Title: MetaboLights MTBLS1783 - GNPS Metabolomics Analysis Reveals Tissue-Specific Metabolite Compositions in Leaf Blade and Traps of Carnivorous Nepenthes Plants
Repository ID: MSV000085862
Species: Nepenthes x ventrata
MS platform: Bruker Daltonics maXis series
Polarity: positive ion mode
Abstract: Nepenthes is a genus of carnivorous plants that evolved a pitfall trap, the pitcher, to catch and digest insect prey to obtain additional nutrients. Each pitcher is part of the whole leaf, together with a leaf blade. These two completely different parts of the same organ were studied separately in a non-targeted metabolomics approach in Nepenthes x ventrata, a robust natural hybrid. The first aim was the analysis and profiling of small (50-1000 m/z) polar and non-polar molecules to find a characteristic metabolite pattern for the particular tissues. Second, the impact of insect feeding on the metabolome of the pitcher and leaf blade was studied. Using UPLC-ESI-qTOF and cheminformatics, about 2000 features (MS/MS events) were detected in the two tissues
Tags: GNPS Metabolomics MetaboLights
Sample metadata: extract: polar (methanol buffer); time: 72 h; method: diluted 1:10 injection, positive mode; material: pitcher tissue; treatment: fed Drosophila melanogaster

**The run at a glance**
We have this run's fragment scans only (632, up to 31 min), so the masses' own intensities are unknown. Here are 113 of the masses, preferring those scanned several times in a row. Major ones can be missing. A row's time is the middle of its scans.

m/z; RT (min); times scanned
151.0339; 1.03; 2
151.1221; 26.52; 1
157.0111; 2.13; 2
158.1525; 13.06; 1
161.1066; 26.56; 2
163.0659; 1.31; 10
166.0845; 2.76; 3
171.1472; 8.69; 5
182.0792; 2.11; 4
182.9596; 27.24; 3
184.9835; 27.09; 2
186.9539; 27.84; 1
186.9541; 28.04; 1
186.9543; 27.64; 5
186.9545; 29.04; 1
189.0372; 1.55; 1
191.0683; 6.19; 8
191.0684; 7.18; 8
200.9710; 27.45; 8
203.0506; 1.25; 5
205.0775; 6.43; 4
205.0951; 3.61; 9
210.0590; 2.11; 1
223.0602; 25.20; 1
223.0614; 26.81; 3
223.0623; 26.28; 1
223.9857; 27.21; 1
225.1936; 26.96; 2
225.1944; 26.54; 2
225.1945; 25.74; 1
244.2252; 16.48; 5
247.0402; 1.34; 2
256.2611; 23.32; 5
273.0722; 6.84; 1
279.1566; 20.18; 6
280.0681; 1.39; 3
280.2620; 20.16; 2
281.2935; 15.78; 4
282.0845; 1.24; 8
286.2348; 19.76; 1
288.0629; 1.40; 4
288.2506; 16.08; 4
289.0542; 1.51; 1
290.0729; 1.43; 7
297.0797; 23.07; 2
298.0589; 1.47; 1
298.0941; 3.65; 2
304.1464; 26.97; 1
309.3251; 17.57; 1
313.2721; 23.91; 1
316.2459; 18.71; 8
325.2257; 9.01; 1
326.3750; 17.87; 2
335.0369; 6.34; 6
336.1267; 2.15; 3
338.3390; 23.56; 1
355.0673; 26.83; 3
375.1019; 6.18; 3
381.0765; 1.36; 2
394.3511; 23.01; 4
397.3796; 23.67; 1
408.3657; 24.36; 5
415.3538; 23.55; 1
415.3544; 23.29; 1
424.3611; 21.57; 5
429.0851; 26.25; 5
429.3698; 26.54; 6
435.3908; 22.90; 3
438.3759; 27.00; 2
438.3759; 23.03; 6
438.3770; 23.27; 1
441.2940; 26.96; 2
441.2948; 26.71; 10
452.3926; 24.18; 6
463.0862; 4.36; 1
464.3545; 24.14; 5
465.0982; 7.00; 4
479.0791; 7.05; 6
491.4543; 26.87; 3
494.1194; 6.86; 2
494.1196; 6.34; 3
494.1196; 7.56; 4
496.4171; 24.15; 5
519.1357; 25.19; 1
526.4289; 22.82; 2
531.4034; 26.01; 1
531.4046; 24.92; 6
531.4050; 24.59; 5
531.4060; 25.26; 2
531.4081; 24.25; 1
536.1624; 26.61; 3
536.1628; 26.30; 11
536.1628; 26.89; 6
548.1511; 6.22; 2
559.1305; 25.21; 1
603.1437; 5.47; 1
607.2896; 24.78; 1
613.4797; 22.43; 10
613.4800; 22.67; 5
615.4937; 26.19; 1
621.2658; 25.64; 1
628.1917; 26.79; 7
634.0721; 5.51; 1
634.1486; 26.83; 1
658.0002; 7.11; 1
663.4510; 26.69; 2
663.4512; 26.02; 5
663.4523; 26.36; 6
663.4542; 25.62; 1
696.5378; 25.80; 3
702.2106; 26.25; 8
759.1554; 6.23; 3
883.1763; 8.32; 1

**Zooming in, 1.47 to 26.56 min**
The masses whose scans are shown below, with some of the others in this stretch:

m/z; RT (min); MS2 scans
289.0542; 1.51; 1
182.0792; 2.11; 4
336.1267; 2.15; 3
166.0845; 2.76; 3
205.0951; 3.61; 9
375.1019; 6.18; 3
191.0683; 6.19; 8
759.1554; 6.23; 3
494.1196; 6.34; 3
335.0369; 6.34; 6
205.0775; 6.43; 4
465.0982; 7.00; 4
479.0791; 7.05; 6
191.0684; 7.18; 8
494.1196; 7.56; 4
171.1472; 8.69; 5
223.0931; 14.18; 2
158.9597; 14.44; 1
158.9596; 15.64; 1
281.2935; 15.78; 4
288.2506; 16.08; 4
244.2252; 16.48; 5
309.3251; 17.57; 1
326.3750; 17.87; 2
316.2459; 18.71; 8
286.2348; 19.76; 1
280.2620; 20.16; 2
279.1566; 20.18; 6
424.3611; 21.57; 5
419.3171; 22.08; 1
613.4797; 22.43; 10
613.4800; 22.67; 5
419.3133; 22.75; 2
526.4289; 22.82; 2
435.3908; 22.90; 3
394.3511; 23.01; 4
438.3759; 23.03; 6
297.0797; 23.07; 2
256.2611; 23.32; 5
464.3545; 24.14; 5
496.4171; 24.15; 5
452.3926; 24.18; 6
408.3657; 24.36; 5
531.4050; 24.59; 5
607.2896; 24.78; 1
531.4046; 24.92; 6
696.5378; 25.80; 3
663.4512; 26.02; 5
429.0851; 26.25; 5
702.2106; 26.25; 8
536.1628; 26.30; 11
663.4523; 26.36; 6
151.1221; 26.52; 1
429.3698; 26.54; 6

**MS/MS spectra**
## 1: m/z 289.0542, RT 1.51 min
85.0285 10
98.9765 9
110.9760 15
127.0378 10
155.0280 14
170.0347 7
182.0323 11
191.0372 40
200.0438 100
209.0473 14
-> Low-mass fragments fit 85.0285 C4H5O2+.

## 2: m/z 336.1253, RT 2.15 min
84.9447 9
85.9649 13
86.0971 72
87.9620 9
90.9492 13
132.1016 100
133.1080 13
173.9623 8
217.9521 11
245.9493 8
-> Low-mass fragments fit 86.0971 C5H12N+. Possible markers: 86.0971 (leucine or isoleucine immonium).

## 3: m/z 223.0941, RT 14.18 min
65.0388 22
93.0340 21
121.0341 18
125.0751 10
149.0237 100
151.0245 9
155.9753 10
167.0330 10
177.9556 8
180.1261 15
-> Ion C12H15O4+, likely [M+H]+ of C12H14O4; structure open. (p = 0.82). Class: Benzene and substituted derivatives. A better scan would help confirm this.
Ranked candidates for C12H14O4 [M+H]+: Monobutyl phthalate, CCCCOC(=O)c1ccccc1C(=O)O, p=18%; Diethyl phthalate, CCOC(=O)c1ccccc1C(=O)OCC, p=13%; none of these, p=69%
Assigned peaks: 65.0388 C5H5+; 93.0340 C6H5O+; 149.0237 C8H5O3+; 167.0330 C8H7O4+

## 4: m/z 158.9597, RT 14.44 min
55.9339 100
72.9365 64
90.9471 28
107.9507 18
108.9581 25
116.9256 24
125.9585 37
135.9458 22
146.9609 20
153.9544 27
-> Likely inorganic or metal-containing ion. (p = 0.80)

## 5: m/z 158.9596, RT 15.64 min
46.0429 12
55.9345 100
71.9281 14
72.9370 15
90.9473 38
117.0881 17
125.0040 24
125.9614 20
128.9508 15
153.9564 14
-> Likely inorganic or metal-containing ion. (p = 0.80)

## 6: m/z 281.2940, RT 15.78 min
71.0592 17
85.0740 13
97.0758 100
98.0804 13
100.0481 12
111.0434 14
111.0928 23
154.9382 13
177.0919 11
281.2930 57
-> Ion formula probably C18H37N2+.

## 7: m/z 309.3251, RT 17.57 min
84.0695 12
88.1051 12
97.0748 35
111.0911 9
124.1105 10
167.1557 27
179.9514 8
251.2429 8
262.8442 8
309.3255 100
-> Ion formula C20H41N2+; adduct and structure open. A better scan would help confirm this.

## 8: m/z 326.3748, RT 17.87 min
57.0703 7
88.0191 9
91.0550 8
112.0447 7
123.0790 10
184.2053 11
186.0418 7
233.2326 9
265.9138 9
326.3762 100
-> Ion formula C22H48N+; adduct and structure open. A better scan would help confirm this.

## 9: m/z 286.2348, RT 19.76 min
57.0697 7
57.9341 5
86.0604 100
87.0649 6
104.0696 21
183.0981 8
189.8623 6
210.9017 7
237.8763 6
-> [M+H]+ of C16H31NO3; a weak lead is GABA-C12:0, CCCCCCCCCCCC(=O)NCCCC(=O)O or something close to it. A better scan would help confirm this. (p = 0.55).
Ranked candidates for C16H31NO3 [M+H]+: GABA-C12:0, CCCCCCCCCCCC(=O)NCCCC(=O)O, p=32%; none of these, p=68%
Assigned peaks: 57.0697 C4H9+; 86.0604 C4H8NO+; 104.0696 C4H10NO2+

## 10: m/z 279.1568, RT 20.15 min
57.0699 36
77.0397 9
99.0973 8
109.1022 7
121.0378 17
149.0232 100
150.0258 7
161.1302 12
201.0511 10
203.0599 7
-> Ion C16H23O4+, likely [M+H]+ of C16H22O4; structure open. (p = 0.86). Class: Benzene and substituted derivatives.
Ranked candidates for C16H22O4 [M+H]+: O=C1CCC2(CC1)OOC1(O2)C2CC3CC(C2)CC1C3, p=17%; Diisobutyl phthalate, CC(C)COC(=O)c1ccccc1C(=O)OCC(C)C, p=11%; Dibutyl phthalate, CCCCOC(=O)c1ccccc1C(=O)OCCCC, p=5%; none of these, p=67%
Assigned peaks: 57.0699 C4H9+; 77.0397 C6H5+; 109.1022 C8H13+; 149.0232 C8H5O3+

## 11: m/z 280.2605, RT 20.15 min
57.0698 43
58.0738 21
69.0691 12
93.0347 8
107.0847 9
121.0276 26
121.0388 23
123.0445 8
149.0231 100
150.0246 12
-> Ion formula probably C18H34NO+. A better scan would help confirm this. Some main peaks are unassigned, so the spectrum may be mixed.

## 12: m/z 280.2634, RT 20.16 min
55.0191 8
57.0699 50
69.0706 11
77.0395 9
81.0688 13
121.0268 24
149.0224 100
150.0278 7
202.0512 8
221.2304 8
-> Ion formula probably C18H34NO+. A better scan would help confirm this. Some main peaks are unassigned, so the spectrum may be mixed.

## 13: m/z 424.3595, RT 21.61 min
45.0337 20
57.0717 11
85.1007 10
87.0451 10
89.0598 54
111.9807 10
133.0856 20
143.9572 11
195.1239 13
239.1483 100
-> Likely Laureth-5, CCCCCCCCCCCCOCCOCCOCCOCCOCCO or a close isomer (C22H46O6, [M+NH4]+). (p = 0.71).
Assigned peaks: 45.0337 C2H5O+; 85.1007 C6H13+; 87.0451 C4H7O2+; 239.1483 C10H23O6+

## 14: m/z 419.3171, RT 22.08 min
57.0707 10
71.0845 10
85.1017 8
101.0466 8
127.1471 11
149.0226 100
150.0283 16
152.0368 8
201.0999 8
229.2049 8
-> Ion formula probably C26H43O4+. (p = 0.90). Class: Benzene and substituted derivatives. A better scan would help confirm this.
Ranked candidates for C26H42O4 [M+H]+: Diisononyl phthalate, CC(C)CCCCCCOC(=O)c1ccccc1C(=O)OCCCCCCC(C)C, p=15%; Octyl decyl phthalate, CCCCCCCCCCOC(=O)c1ccccc1C(=O)OCCCCCCCC, p=4%; bis(4,6-dimethylheptyl) benzene-1,2-dicarboxylate, CC(C)CC(C)CCCOC(=O)c1ccccc1C(=O)OCCCC(C)CC(C)C, p=4%; CCCCC(C)CCCOC(=O)c1ccccc1C(=O)OCCCCCCC(C)C, p=3%; none of these, p=74%
Assigned peaks: 57.0707 C4H9+; 71.0845 C5H11+; 85.1017 C6H13+; 127.1471 C9H19+; 149.0226 C8H5O3+

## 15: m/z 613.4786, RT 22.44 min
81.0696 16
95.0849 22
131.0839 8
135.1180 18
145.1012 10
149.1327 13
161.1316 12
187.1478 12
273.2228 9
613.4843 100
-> Ion formula probably C39H65O5+.
Assigned peaks: 81.0696 C6H9+; 95.0849 C7H11+; 145.1012 C11H13+; 149.1327 C11H17+; 161.1316 C12H17+; 187.1478 C14H19+; 273.2228 C19H29O+; 613.4843 precursor

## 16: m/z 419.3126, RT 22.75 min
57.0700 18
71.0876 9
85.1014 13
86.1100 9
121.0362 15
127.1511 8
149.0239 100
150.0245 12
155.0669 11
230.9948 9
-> Ion C26H43O4+, likely [M+H]+ of C26H42O4; structure open. (p = 0.86). Class: Benzene and substituted derivatives.
Ranked candidates for C26H42O4 [M+H]+: Diisononyl phthalate, CC(C)CCCCCCOC(=O)c1ccccc1C(=O)OCCCCCCC(C)C, p=9%; Octyl decyl phthalate, CCCCCCCCCCOC(=O)c1ccccc1C(=O)OCCCCCCCC, p=6%; none of these, p=85%
Assigned peaks: 57.0700 C4H9+; 85.1014 C6H13+; 149.0239 C8H5O3+

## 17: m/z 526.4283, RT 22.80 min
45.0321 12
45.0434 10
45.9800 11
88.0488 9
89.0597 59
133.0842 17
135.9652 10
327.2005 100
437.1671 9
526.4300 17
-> Ion C27H60NO8+, likely [M+NH4]+ of C27H56O8; structure open. (p = 0.90). Class: Organooxygen compounds. A better scan would help confirm this.
Assigned peaks: 327.2005 C14H31O8+; 526.4300 precursor

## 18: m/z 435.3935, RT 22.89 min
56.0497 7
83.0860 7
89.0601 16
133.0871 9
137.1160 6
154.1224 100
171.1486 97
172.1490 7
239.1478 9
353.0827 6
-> Ion formula probably C27H51N2O2+. (p = 0.78).
Assigned peaks: 56.0497 C3H6N+; 83.0860 C6H11+; 154.1224 C9H16NO+; 171.1486 C9H19N2O+

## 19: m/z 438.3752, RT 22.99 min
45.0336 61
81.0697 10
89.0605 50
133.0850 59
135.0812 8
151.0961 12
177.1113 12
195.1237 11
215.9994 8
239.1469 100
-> Ion formula probably C23H52NO6+. (p = 0.69).
Ranked candidates for C23H48O6 [M+NH4]+: 2-[2-[2-[2-(2-tridecoxyethoxy)ethoxy]ethoxy]ethoxy]ethanol, CCCCCCCCCCCCCOCCOCCOCCOCCOCCO, p=39%; none of these, p=61%
Assigned peaks: 45.0336 C2H5O+; 81.0697 C6H9+; 135.0812 C9H11O+; 151.0961 C6H15O4+; 195.1237 C8H19O5+; 239.1469 C10H23O6+

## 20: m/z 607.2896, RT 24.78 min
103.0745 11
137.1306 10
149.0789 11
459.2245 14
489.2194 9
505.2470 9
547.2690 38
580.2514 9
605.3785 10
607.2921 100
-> Precursor loses C2H4O2 to 547.2690.

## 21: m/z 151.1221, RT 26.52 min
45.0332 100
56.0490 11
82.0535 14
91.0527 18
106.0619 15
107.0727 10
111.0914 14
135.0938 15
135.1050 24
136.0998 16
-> Ion C9H15N2+, likely [M+H]+ of C9H14N2; structure open.

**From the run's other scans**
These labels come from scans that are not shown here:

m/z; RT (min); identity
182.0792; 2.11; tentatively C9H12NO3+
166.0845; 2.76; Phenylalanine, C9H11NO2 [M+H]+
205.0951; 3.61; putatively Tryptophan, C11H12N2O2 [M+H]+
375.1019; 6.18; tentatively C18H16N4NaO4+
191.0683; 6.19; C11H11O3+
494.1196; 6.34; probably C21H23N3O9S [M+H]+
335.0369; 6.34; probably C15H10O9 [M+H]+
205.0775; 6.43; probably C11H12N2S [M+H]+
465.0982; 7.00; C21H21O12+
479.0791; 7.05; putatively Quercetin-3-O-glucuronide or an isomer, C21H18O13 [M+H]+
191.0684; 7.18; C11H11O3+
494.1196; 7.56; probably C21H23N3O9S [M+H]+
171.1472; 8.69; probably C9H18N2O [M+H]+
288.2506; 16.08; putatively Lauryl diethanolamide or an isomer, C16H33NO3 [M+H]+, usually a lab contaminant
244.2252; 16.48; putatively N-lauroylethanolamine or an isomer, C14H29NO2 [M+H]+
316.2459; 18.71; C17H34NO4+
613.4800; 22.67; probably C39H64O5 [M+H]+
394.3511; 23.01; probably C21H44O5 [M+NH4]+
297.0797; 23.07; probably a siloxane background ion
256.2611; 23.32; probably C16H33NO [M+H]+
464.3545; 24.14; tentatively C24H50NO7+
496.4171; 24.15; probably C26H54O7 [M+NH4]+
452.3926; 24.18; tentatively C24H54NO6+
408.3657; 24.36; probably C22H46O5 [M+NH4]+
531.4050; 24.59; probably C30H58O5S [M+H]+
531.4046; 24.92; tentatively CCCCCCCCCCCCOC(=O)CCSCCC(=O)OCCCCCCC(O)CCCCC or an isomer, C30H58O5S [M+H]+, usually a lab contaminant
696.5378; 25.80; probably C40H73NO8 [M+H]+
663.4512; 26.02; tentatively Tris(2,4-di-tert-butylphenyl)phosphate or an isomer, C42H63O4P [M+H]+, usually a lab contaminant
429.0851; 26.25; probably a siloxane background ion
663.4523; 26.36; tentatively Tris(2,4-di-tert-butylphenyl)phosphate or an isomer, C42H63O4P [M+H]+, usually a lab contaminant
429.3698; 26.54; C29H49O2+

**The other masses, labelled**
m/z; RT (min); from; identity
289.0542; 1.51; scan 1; not assigned
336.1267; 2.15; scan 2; not assigned
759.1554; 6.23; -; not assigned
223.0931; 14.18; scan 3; probably C12H14O4 [M+H]+
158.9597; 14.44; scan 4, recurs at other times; probably an inorganic or metal-containing ion (perhaps background, or a peak's tail)
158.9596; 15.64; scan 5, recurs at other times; probably an inorganic or metal-containing ion (perhaps background, or a peak's tail)
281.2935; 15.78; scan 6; tentatively C18H37N2+
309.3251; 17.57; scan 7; probably C20H41N2+
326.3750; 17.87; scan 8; probably C22H48N+
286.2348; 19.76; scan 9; tentatively GABA-C12:0 or an isomer, C16H31NO3 [M+H]+
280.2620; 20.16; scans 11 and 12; tentatively C18H34NO+ (the spectrum may be mixed)
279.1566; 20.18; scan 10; probably C16H22O4 [M+H]+
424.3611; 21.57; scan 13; likely Laureth-5 or an isomer, C22H46O6 [M+NH4]+, usually a lab contaminant
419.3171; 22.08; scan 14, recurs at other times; tentatively C26H43O4+ (perhaps background, or a peak's tail)
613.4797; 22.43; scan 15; tentatively C39H65O5+
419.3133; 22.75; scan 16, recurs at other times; probably C26H42O4 [M+H]+ (perhaps background, or a peak's tail)
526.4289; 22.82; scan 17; probably C27H56O8 [M+NH4]+
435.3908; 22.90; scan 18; tentatively C27H51N2O2+
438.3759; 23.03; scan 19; tentatively C23H52NO6+
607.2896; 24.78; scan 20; not assigned
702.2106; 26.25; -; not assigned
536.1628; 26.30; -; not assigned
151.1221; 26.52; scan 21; probably C9H14N2 [M+H]+